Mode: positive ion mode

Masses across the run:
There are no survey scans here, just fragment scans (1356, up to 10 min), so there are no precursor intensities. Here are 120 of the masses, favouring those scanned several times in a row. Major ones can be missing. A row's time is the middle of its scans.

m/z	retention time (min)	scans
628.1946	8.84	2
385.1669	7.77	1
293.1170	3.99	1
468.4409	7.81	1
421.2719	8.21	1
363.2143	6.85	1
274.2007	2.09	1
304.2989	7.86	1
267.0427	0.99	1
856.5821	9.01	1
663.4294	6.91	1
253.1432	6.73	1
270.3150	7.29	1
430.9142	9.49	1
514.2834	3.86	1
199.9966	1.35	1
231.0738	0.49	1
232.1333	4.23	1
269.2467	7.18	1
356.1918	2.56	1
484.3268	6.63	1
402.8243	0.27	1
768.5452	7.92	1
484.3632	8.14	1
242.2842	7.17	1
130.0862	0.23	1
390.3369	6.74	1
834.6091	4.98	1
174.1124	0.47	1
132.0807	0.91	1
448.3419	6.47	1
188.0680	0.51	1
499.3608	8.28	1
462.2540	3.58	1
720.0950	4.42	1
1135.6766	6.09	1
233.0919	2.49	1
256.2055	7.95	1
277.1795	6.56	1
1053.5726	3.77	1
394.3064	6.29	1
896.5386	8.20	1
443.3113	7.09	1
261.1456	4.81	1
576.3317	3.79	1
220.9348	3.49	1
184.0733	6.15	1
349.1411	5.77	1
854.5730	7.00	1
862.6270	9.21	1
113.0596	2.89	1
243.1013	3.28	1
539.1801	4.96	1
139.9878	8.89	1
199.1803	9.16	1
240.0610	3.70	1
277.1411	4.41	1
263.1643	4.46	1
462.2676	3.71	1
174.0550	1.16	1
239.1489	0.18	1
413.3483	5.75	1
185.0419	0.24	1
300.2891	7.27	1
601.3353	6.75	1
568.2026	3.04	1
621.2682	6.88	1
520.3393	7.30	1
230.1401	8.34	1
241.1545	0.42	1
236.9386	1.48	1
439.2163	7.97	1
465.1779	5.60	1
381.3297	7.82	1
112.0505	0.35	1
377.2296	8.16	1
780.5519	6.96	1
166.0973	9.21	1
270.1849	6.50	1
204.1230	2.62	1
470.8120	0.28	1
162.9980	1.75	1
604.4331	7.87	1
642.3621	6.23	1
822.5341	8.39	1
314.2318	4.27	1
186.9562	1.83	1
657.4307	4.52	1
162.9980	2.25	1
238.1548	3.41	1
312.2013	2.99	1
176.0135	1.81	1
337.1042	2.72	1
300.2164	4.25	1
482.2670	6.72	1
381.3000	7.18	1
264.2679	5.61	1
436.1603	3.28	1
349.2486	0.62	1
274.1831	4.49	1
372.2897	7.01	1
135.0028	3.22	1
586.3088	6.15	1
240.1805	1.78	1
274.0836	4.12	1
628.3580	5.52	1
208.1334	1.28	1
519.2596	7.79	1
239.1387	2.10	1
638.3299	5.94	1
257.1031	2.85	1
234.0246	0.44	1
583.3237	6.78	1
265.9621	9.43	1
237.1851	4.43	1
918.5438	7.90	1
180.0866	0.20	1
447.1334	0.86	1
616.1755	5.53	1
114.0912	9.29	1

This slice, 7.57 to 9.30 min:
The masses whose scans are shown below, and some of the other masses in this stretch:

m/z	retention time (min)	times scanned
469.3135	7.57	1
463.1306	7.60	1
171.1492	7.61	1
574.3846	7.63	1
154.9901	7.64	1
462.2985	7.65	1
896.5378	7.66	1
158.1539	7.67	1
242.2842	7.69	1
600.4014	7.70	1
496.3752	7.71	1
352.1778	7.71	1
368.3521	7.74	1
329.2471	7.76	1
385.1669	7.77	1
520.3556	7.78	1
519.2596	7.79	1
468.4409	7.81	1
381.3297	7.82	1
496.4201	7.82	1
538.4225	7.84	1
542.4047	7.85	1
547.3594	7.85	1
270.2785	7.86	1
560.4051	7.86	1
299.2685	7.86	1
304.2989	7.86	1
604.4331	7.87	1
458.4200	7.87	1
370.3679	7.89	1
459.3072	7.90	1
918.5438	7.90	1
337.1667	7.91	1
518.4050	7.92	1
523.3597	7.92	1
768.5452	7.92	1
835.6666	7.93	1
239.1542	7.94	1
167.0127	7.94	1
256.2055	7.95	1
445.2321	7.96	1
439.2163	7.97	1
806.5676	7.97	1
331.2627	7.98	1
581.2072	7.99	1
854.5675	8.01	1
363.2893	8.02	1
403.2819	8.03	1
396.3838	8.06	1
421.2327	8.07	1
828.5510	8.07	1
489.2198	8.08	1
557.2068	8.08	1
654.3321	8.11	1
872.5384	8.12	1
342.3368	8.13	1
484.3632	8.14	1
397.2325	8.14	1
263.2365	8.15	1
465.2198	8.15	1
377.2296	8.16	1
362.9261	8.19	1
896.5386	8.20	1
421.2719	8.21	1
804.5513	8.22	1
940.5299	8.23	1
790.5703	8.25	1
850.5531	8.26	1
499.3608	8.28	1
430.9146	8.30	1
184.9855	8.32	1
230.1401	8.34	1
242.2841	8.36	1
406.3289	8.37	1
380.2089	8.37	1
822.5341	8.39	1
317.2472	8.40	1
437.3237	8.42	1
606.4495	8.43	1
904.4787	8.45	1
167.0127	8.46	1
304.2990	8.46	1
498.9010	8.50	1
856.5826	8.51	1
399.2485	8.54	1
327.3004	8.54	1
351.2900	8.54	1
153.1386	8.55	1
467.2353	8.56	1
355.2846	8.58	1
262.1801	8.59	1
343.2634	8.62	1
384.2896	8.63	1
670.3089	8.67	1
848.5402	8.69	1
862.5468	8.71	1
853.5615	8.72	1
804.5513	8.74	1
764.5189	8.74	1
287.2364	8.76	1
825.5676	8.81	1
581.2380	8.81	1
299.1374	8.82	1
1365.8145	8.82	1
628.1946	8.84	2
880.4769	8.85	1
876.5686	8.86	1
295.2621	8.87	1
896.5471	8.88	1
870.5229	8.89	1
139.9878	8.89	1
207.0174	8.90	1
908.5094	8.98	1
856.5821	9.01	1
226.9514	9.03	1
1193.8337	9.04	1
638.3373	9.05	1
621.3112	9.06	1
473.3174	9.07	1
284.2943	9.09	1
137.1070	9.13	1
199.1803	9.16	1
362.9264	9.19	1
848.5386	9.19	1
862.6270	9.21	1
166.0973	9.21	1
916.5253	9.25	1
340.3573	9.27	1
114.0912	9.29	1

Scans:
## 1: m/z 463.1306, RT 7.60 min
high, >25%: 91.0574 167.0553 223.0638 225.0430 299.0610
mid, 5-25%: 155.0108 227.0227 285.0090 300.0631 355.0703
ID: Likely siloxane background ion.

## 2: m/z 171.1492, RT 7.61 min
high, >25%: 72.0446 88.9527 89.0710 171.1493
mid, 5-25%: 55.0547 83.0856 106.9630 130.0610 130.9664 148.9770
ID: Ion C9H19N2O+, likely [M+H]+ of C9H18N2O; structure open.
Peak assignments:
55.0547 C4H7+
72.0446 C3H6NO+ (loss of C6H13N)
83.0856 C6H11+ (loss of C3H8N2O)
89.0710 C3H9N2O+ (loss of C6H10)
171.1493 precursor
Candidates for C9H18N2O [M+H]+, with the chance of each:
32% 3-Cyclohexyl-1,1-dimethylurea, CN(C)C(=O)NC1CCCCC1
4% 1-Cyclohexyl-3-ethylurea, CCNC(=O)NC1CCCCC1
64% other

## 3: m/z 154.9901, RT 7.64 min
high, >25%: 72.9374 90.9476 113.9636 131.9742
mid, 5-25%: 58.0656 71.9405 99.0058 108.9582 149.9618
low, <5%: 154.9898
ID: Likely inorganic or metal-containing ion.

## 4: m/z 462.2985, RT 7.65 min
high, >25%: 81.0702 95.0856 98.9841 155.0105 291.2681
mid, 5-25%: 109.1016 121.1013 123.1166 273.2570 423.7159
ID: Formula candidates: C23H45NO6P+ 0.71. If right, neutral C23H44NO6P, [M+H]+. If C23H45NO6P+: assigned product ions: 291.2681 C20H35O+, 273.2570 C20H33+, 155.0105 C3H8O5P+, 123.1166 C9H15+, 121.1013 C9H13+, 109.1016 C8H13+, 98.9841 H4O4P+, 95.0856 C7H11+, 81.0702 C6H9+.

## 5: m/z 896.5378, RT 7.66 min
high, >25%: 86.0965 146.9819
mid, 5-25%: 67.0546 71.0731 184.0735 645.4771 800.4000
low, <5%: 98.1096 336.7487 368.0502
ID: Low-mass fragments fit 86.0965 C5H12N+, 67.0546 C5H7+.

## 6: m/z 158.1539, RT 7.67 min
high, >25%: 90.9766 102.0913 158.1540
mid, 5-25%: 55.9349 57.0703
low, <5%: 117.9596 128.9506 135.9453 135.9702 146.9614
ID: Ion C9H20NO+, likely [M+H]+ of C9H19NO; structure open.
Peak assignments:
57.0703 C4H9+
102.0913 C5H12NO+ (loss of C4H8)
158.1540 precursor
Candidates for C9H19NO [M+H]+, with the chance of each:
6% 3-methyl-N-(2-methylpropyl)butanamide, CC(C)CNC(=O)CC(C)C
6% N-(2-methylpropyl)pentanamide, CCCCC(=O)NCC(C)C
5% N,N-dibutylformamide, CCCCN(C=O)CCCC
83% other

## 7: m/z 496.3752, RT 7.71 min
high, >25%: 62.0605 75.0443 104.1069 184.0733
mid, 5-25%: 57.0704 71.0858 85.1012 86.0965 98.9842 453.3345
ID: Tentatively the lipid LPE O-20:0 (C25H54NO6P, [M+H]+).
Peak assignments:
57.0704 C4H9+
62.0605 C2H8NO+
71.0858 C5H11+
75.0443 C3H7O2+
85.1012 C6H13+
86.0965 C5H12N+
98.9842 H4O4P+
104.1069 C5H14NO+
184.0733 C5H15NO4P+
453.3345 C23H50O6P+ (loss of C2H5N)

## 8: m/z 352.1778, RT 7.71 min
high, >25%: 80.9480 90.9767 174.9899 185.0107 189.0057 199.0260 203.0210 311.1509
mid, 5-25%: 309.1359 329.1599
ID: Likely metal adduct ion.

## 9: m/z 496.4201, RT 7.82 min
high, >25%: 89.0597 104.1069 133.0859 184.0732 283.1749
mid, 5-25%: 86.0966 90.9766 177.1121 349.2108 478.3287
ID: Low-mass fragments fit 133.0859 C6H13O3+, 104.1069 C5H14NO+, 89.0597 C4H9O2+, 86.0966 C5H12N+. Often a marker: 133.0859 (polyethylene glycol unit), 104.1069 (choline), 89.0597 (polyethylene glycol unit); isomers are possible.

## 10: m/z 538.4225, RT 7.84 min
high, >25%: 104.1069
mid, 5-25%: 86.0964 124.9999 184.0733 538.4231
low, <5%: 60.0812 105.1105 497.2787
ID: Ion C28H61NO6P+, likely [M+H]+ of C28H60NO6P; structure open. Class: Glycerophospholipids.
Peak assignments:
60.0812 C3H10N+
86.0964 C5H12N+
104.1069 C5H14NO+
124.9999 C2H6O4P+
184.0733 C5H15NO4P+
538.4231 precursor

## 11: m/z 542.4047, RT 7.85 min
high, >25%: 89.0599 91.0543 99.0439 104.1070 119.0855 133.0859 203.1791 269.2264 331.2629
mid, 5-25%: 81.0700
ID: The ion is C30H56NO7+.
Peak assignments:
81.0700 C6H9+
91.0543 C7H7+
99.0439 C5H7O2+
119.0855 C9H11+
203.1791 C15H23+
269.2264 C20H29+

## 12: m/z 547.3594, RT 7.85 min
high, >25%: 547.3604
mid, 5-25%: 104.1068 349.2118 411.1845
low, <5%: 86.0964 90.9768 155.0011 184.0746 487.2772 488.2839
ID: Tentative composition C26H54NNaO7P+. What was isolated is the M+1 isotope of that ion.

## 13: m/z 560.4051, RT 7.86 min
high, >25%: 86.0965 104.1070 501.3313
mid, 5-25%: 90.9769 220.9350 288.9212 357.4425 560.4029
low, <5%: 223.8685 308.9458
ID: Elutes with scan 10, and the two masses fit one molecule, C28H60NO6P, as [M+H]+ there and [M+Na]+ here. Likely the lipid LPC O-20:0 (C28H60NO6P, [M+Na]+).
Peak assignments:
86.0965 C5H12N+
104.1070 C5H14NO+
501.3313 C25H51NaO6P+ (loss of C3H9N)
560.4029 precursor

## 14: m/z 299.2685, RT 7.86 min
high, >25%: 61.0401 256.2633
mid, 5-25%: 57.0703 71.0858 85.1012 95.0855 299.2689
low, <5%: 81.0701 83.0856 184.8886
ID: Ion C17H35N2O2+, likely [M+H]+ of C17H34N2O2; structure open.
Peak assignments:
57.0703 C4H9+
71.0858 C5H11+
81.0701 C6H9+
83.0856 C6H11+
85.1012 C6H13+
95.0855 C7H11+
256.2633 C16H34NO+ (loss of HNCO)
299.2689 precursor
Candidates for C17H34N2O2 [M+H]+, with the chance of each:
27% N-carbamoylhexadecanamide, CCCCCCCCCCCCCCCC(=O)NC(N)=O
73% other

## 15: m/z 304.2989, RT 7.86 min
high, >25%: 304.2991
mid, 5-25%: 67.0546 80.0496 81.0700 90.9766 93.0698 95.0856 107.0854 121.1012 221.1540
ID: Tentative composition C21H38N+. This scan alone may not settle the call.
Peak assignments:
67.0546 C5H7+
80.0496 C5H6N+
81.0700 C6H9+
93.0698 C7H9+
95.0856 C7H11+
107.0854 C8H11+
121.1012 C9H13+
304.2991 precursor
Candidates for C21H38N [M]+, with the chance of each:
32% Benzododecinium, CCCCCCCCCCCC[N+](C)(C)Cc1ccccc1
7% Cetylpyridinium, CCCCCCCCCCCCCCCC[n+]1ccccc1
61% other

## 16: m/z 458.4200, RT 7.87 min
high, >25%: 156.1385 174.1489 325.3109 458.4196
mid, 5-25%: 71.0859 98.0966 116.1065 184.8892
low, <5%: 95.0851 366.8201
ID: The ion is C27H56NO4+.
Peak assignments:
71.0859 C5H11+
95.0851 C7H11+
98.0966 C6H12N+
116.1065 C6H14NO+
156.1385 C9H18NO+
174.1489 C9H20NO2+
325.3109 C21H41O2+
458.4196 precursor

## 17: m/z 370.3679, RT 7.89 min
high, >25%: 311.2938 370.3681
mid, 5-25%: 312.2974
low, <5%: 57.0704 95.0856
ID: Likely Choline stearate, CCCCCCCCCCCCCCCCCC(=O)OCC[N+](C)(C)C or a close isomer (C23H48NO2, [M]+). Class: Organonitrogen compounds.
Peak assignments:
311.2938 C20H39O2+ (loss of C3H9N)
370.3681 precursor

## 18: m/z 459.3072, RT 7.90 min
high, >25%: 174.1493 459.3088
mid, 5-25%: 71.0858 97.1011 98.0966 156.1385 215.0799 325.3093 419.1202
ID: The ion is C26H44NaO5+. This ion alone may not settle the call.

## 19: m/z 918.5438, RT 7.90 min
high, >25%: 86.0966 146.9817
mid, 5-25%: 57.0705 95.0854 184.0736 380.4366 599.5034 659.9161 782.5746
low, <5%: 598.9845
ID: Low-mass fragments fit 95.0854 C7H11+, 86.0966 C5H12N+, 57.0705 C4H9+.

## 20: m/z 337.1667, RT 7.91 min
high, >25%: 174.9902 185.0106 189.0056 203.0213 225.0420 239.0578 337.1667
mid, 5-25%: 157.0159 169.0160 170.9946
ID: Likely metal adduct ion.

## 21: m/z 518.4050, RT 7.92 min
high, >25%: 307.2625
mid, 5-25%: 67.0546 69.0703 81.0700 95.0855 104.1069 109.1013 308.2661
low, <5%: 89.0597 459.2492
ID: Ion C28H56NO7+, likely [M+NH4]+ of C28H52O7; structure open. Much of the strong signal is not assigned to this ion.

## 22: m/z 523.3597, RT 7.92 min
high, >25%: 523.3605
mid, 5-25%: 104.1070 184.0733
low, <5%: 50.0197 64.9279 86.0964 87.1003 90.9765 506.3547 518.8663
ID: Elutes with scan 21, and together they fit one molecule, C28H52O7, as [M+NH4]+ there and [M+Na]+ here. Going by this scan only: Low-mass fragments fit 104.1070 C5H14NO+, 86.0964 C5H12N+. Often a marker: 104.1070 (choline); isomers are possible.

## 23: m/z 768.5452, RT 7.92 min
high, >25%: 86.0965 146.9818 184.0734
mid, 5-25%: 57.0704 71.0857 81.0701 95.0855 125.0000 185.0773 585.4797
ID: Low-mass fragments fit 95.0855 C7H11+, 86.0965 C5H12N+, 81.0701 C6H9+, 71.0857 C5H11+, 57.0704 C4H9+.

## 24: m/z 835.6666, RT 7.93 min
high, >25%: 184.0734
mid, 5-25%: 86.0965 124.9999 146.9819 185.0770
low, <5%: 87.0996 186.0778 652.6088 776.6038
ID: Tentative composition C47H93N2NaO6P+.
Peak assignments:
86.0965 C5H12N+
146.9819 C2H5NaO4P+

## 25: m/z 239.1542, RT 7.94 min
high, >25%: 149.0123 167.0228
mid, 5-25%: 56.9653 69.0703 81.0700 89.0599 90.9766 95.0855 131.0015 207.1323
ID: Low-mass fragments fit 95.0855 C7H11+, 89.0599 C4H9O2+, 81.0700 C6H9+, 69.0703 C5H9+.

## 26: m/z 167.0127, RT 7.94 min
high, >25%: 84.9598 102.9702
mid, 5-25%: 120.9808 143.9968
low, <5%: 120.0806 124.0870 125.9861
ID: Likely inorganic or metal-containing ion.

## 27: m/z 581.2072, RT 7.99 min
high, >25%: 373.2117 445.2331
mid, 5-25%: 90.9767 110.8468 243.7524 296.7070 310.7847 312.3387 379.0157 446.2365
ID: Ion C32H32F3N2O3S+; neutral C32H31F3N2O3S, RDBE 17; structure open.

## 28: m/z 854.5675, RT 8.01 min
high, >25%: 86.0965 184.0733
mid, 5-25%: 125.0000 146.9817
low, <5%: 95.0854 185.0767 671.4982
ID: Lipid PC 42:10 (C50H80NO8P, [M+H]+); chains and positions are not fixed.
Peak assignments:
86.0965 C5H12N+
125.0000 C2H6O4P+
184.0733 C5H15NO4P+

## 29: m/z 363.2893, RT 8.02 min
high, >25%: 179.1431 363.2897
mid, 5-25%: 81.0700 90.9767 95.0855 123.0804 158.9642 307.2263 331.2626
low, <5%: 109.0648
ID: The ion is C23H39O3+.
Peak assignments:
81.0700 C6H9+
95.0855 C7H11+
109.0648 C7H9O+
123.0804 C8H11O+
179.1431 C12H19O+
307.2263 C19H31O3+ (loss of C4H8)
331.2626 C22H35O2+ (loss of CH4O)
363.2897 precursor

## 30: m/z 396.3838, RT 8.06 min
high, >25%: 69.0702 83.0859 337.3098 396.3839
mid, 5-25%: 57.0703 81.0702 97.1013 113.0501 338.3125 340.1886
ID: Ion C25H50NO2+, likely [M]+ of C25H50NO2; structure open.
Peak assignments:
57.0703 C4H9+
69.0702 C5H9+
81.0702 C6H9+
83.0859 C6H11+
97.1013 C7H13+
337.3098 C22H41O2+ (loss of C3H9N)
396.3839 precursor

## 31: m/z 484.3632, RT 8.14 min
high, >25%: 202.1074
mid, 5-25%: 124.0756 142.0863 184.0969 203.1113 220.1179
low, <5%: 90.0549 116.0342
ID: The ion is C27H50NO6+.
Peak assignments:
90.0549 C3H8NO2+
124.0756 C7H10NO+
142.0863 C7H12NO2+
184.0969 C9H14NO3+
202.1074 C9H16NO4+
220.1179 C9H18NO5+

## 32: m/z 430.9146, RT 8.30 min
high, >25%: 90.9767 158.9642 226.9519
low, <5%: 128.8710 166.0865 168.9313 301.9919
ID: Likely salt cluster ion.

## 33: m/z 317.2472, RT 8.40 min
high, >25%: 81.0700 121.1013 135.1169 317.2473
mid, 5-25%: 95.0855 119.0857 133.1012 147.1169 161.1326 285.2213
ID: The ion is C21H33O2+.
Peak assignments:
81.0700 C6H9+
95.0855 C7H11+
119.0857 C9H11+
121.1013 C9H13+
133.1012 C10H13+
135.1169 C10H15+
147.1169 C11H15+
161.1326 C12H17+
285.2213 C20H29O+ (loss of CH4O)
317.2473 precursor

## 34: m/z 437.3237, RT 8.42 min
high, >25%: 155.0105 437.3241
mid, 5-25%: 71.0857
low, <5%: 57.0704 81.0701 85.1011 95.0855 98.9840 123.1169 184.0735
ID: Low-mass fragments fit 123.1169 C9H15+, 95.0855 C7H11+, 85.1011 C6H13+, 81.0701 C6H9+, 71.0857 C5H11+, 57.0704 C4H9+. Formula candidates: C24H46NaO5+ 0.17.

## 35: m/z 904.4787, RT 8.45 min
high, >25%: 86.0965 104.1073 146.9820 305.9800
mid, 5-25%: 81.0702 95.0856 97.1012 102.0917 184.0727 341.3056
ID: Low-mass fragments fit 104.1073 C5H14NO+, 102.0917 C5H12NO+, 97.1012 C7H13+, 95.0856 C7H11+, 86.0965 C5H12N+, 81.0702 C6H9+. Often a marker: 104.1073 (choline); isomers are possible.

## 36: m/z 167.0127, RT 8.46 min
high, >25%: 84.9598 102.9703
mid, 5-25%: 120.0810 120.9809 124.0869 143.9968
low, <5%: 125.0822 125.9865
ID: Likely inorganic or metal-containing ion.

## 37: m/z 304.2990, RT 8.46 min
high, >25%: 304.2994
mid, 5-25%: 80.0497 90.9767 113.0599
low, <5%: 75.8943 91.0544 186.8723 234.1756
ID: The ion is C21H38N+. This scan alone may not settle the call.

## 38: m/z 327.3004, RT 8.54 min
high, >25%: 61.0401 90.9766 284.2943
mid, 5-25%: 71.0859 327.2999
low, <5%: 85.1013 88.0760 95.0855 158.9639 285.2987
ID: Ion C19H39N2O2+, likely [M+H]+ of C19H38N2O2; structure open.
Peak assignments:
71.0859 C5H11+
85.1013 C6H13+
88.0760 C4H10NO+
95.0855 C7H11+
284.2943 C18H38NO+ (loss of HNCO)
327.2999 precursor
Candidates for C19H38N2O2 [M+H]+, with the chance of each:
21% N-carbamoyloctadecanamide, CCCCCCCCCCCCCCCCCC(=O)NC(N)=O
79% other

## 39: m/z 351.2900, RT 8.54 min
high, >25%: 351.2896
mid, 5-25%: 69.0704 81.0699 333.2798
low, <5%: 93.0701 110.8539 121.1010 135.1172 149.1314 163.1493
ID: The ion is C22H39O3+.
Peak assignments:
69.0704 C5H9+
81.0699 C6H9+
93.0701 C7H9+
121.1010 C9H13+
135.1172 C10H15+
333.2798 C22H37O2+ (loss of H2O)
351.2896 precursor
Candidates for C22H38O3 [M+H]+, with the chance of each:
11% CCOC(=O)CC(C)(O)CCC1=C(C)CCC2C(C)(C)CCCC12C
5% CCOC1CC(CCC2(C)C(C)CCC3(C)C(CO)=CCCC32)CO1
4% C=C1CCC2C(C)(C)CCCC2(C)C1CCC(C)C(CO)OC(C)=O
80% other

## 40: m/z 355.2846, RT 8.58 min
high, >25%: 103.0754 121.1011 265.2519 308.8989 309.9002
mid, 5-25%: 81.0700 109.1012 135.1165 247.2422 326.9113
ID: Tentative composition C21H39O4+.
Peak assignments:
81.0700 C6H9+
103.0754 C5H11O2+
109.1012 C8H13+
121.1011 C9H13+
135.1165 C10H15+
247.2422 C18H31+
265.2519 C18H33O+ (loss of C3H6O3)

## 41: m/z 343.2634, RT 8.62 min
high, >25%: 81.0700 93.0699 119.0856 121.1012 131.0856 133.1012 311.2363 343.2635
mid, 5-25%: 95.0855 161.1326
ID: Level 4: C23H34O2 | [M+H]+.
Peak assignments:
81.0700 C6H9+
93.0699 C7H9+
95.0855 C7H11+
119.0856 C9H11+
121.1012 C9H13+
131.0856 C10H11+
133.1012 C10H13+
161.1326 C12H17+
311.2363 C22H31O+ (loss of CH4O)
343.2635 precursor

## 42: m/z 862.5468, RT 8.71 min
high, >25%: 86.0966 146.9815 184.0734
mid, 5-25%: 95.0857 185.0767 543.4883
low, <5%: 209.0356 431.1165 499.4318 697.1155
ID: Low-mass fragments fit 95.0857 C7H11+, 86.0966 C5H12N+.

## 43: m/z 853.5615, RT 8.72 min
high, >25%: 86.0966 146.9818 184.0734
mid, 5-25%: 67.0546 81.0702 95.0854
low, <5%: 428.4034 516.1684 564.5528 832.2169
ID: Low-mass fragments fit 95.0854 C7H11+, 86.0966 C5H12N+, 81.0702 C6H9+, 67.0546 C5H7+.

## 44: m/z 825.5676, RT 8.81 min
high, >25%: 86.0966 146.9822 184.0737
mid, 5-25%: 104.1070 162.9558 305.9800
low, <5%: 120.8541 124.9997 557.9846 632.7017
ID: Low-mass fragments fit 104.1070 C5H14NO+, 86.0966 C5H12N+.

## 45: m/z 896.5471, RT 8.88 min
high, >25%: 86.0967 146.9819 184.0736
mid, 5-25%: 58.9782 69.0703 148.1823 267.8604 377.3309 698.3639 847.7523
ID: Low-mass fragments fit 86.0967 C5H12N+, 69.0703 C5H9+.

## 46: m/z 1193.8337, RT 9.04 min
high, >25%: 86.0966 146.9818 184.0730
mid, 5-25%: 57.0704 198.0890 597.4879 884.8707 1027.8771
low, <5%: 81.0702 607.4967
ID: Low-mass fragments fit 86.0966 C5H12N+, 57.0704 C4H9+.

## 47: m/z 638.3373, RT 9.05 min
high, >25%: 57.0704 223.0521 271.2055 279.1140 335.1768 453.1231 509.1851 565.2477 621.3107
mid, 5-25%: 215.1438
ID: Tentatively CC(C)(C)c1ccc(OP2OCC3(CO2)COP(=O)(Oc2ccc(C(C)(C)C)cc2C(C)(C)C)OC3)c(C(C)(C)C)c1 (C33H50O7P2, [M+NH4]+).
Peak assignments:
57.0704 C4H9+
215.1438 C15H19O+
223.0521 C11H12O3P+
271.2055 C19H27O+
279.1140 C15H20O3P+
335.1768 C19H28O3P+
453.1231 C21H27O7P2+
509.1851 C25H35O7P2+
565.2477 C29H43O7P2+ (loss of C4H11N)
621.3107 C33H51O7P2+ (loss of NH3)
Candidates for C33H50O7P2 [M+NH4]+, with the chance of each:
55% CC(C)(C)c1ccc(OP2OCC3(CO2)COP(=O)(Oc2ccc(C(C)(C)C)cc2C(C)(C)C)OC3)c(C(C)(C)C)c1
45% other

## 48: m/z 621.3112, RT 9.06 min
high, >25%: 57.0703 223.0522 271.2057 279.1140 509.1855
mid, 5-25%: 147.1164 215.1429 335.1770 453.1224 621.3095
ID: Appears at about the same time as scan 47, and together they fit one molecule, C33H50O7P2, as [M+NH4]+ there and [M+H]+ here. The ion is then C33H51O7P2+.
Peak assignments:
57.0703 C4H9+
147.1164 C11H15+
215.1429 C15H19O+
223.0522 C11H12O3P+
271.2057 C19H27O+
279.1140 C15H20O3P+
335.1770 C19H28O3P+
453.1224 C21H27O7P2+
509.1855 C25H35O7P2+
621.3095 precursor

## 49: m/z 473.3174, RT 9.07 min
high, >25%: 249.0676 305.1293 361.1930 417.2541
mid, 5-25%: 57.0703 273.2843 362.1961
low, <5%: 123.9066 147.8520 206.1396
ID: Ion C29H46O3P+, likely [M+H]+ of C29H45O3P; structure open.
Peak assignments:
57.0703 C4H9+
249.0676 C13H14O3P+
305.1293 C17H22O3P+
361.1930 C21H30O3P+
417.2541 C25H38O3P+ (loss of C4H8)
Candidates for C29H45O3P [M+H]+, with the chance of each:
25% CC(C)(C)c1ccc(OP(C)(=O)Oc2ccc(C(C)(C)C)cc2C(C)(C)C)c(C(C)(C)C)c1
14% bis(2,4-ditert-butylphenyl) methyl phosphite, COP(Oc1ccc(C(C)(C)C)cc1C(C)(C)C)Oc1ccc(C(C)(C)C)cc1C(C)(C)C
11% Cc1cc(C(C)(C)C)c(OP(O)Oc2ccc(C(C)(C)C)cc2C(C)(C)C)c(C(C)(C)C)c1
50% other

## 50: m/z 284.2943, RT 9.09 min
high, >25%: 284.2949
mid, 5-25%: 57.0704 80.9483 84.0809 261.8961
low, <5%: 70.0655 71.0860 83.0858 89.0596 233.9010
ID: Ion C18H38NO+, likely [M+H]+ of C18H37NO; structure open.
Peak assignments:
57.0704 C4H9+
70.0655 C4H8N+
71.0860 C5H11+
83.0858 C6H11+
84.0809 C5H10N+
284.2949 precursor

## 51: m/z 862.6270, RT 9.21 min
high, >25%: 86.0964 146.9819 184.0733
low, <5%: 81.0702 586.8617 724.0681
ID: Ion C50H89NO8P+, likely [M+H]+ of C50H88NO8P; structure open.
Peak assignments:
86.0964 C5H12N+
184.0733 C5H15NO4P+

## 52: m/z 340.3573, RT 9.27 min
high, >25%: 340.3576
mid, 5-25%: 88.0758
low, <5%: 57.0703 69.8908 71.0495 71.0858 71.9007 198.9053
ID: Ion C22H46NO+, likely [M+H]+ of C22H45NO; structure open.
Peak assignments:
57.0703 C4H9+
71.0495 C4H7O+
71.0858 C5H11+
88.0758 C4H10NO+
340.3576 precursor
Candidates for C22H45NO [M+H]+, with the chance of each:
47% N-octadecylbutanamide, CCCCCCCCCCCCCCCCCCNC(=O)CCC
4% 2-methyl-N-octadecylpropanamide, CCCCCCCCCCCCCCCCCCNC(=O)C(C)C
49% other

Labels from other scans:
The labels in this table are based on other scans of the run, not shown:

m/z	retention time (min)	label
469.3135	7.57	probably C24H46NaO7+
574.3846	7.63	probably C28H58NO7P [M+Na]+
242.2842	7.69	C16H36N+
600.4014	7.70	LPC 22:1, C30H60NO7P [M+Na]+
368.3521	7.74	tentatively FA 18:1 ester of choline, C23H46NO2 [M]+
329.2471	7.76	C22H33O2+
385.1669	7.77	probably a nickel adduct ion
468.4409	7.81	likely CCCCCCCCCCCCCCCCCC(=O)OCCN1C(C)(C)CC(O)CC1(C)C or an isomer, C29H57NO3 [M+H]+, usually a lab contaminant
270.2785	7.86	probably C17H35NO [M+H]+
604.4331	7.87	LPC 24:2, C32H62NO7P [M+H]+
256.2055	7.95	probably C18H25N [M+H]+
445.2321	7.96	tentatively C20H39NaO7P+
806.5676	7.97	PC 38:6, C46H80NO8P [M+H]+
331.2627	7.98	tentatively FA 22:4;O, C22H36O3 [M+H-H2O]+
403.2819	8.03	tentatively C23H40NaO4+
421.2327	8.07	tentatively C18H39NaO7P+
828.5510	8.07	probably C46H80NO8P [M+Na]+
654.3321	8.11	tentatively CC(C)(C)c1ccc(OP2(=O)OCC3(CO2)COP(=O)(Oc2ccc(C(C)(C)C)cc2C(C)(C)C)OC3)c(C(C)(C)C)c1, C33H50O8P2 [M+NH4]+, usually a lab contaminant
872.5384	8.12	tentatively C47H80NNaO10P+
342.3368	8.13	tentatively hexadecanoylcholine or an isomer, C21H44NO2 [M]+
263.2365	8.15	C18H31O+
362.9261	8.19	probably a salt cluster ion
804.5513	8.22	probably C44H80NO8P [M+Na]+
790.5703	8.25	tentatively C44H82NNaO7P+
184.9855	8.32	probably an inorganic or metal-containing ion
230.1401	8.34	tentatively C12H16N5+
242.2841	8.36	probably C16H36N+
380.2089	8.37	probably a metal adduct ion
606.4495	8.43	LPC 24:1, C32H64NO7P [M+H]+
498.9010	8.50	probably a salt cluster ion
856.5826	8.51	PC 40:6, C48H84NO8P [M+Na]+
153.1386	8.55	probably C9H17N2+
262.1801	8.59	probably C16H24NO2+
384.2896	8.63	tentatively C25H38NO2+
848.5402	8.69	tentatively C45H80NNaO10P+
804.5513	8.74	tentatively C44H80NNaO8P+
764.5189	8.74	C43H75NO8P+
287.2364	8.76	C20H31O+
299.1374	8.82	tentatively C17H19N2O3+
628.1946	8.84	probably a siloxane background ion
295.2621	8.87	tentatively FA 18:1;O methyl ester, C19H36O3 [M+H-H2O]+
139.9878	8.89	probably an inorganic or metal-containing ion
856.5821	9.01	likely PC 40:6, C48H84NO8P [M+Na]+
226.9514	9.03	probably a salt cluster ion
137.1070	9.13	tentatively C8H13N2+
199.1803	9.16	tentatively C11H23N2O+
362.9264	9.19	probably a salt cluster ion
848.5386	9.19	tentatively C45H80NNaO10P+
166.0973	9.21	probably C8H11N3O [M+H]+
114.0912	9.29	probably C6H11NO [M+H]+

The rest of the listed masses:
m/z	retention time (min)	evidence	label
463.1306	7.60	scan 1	probably a siloxane background ion
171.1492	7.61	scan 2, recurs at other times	probably C9H18N2O [M+H]+ (perhaps background, or a peak's tail)
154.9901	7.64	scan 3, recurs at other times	probably an inorganic or metal-containing ion (perhaps background, or a peak's tail)
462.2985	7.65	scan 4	unassigned
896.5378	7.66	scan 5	unassigned
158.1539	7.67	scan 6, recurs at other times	probably C9H19NO [M+H]+ (perhaps background, or a peak's tail)
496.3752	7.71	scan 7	tentatively LPE O-20:0, C25H54NO6P [M+H]+
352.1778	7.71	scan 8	probably a metal adduct ion
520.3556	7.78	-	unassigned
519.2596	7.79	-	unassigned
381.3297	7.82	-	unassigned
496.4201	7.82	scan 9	unassigned
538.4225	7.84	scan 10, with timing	probably [M+H]+ of the molecule that gives 560.4051 (likely LPC O-20:0)
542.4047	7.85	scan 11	C30H56NO7+
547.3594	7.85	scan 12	perhaps an isotope peak of C26H54NNaO7P+
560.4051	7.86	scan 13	likely LPC O-20:0, C28H60NO6P [M+Na]+
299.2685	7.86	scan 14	probably C17H34N2O2 [M+H]+
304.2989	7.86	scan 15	tentatively C21H38N+
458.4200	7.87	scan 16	C27H56NO4+
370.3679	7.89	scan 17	likely Choline stearate or an isomer, C23H48NO2 [M]+
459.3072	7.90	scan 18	probably C26H44NaO5+
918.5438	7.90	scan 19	unassigned
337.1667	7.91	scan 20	probably a metal adduct ion
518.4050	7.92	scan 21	probably C28H52O7 [M+NH4]+ (the spectrum may be mixed)
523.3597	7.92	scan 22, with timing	probably [M+Na]+ of the molecule that gives 518.4050 (C28H52O7)
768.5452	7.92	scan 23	unassigned
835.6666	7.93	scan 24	tentatively C47H93N2NaO6P+
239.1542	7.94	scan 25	unassigned
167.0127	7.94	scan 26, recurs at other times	probably an inorganic or metal-containing ion (perhaps background, or a peak's tail)
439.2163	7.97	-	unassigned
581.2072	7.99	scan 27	C32H32F3N2O3S+
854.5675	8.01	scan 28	PC 42:10, C50H80NO8P [M+H]+
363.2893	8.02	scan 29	C23H39O3+
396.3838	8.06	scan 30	probably C25H50NO2 [M]+
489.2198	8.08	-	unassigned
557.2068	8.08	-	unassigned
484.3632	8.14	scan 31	C27H50NO6+
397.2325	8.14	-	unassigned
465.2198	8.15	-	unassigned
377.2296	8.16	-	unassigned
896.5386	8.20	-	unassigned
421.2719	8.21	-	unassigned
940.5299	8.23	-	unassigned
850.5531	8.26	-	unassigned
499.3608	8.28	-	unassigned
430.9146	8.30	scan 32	probably a salt cluster ion
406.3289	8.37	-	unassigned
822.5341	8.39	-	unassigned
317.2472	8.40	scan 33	C21H33O2+
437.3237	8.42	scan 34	unassigned
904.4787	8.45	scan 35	unassigned
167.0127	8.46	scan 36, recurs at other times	probably an inorganic or metal-containing ion (perhaps background, or a peak's tail)
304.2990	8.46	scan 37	probably C21H38N+
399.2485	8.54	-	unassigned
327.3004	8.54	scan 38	probably C19H38N2O2 [M+H]+
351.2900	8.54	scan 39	C22H39O3+
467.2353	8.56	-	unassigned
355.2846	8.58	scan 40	tentatively C21H39O4+
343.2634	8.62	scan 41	probably C23H34O2 [M+H]+
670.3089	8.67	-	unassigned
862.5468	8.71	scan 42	unassigned
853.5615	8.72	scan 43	unassigned
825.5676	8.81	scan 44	unassigned
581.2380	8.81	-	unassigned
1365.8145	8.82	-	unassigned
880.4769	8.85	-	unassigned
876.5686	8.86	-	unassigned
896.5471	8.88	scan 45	unassigned
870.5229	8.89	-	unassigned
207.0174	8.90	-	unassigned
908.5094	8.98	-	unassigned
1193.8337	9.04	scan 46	unassigned
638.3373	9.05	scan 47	tentatively CC(C)(C)c1ccc(OP2OCC3(CO2)COP(=O)(Oc2ccc(C(C)(C)C)cc2C(C)(C)C)OC3)c(C(C)(C)C)c1, C33H50O7P2 [M+NH4]+, usually a lab contaminant
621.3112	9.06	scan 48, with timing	probably [M+H]+ of the molecule that gives 638.3373 (C33H50O7P2), usually a lab contaminant
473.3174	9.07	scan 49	probably C29H45O3P [M+H]+
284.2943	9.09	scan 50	probably C18H37NO [M+H]+
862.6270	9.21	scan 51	probably C50H88NO8P [M+H]+
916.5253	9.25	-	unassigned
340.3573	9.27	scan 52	probably C22H45NO [M+H]+

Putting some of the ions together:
- At 7.86 min, 2 masses probably come from one molecule, likely LPC O-20:0 (C28H60NO6P): 560.4051 [M+Na]+ and 538.4225 [M+H]+.
- At 7.92 min, 2 masses probably come from one molecule, C28H52O7: 518.4050 [M+NH4]+ and 523.3597 [M+Na]+.
- At 9.05 min, 2 masses probably come from one molecule, tentatively CC(C)(C)c1ccc(OP2OCC3(CO2)COP(=O)(Oc2ccc(C(C)(C)C)cc2C(C)(C)C)OC3)c(C(C)(C)C)c1 (C33H50O7P2), usually a lab contaminant: 638.3373 [M+NH4]+ and 621.3112 [M+H]+.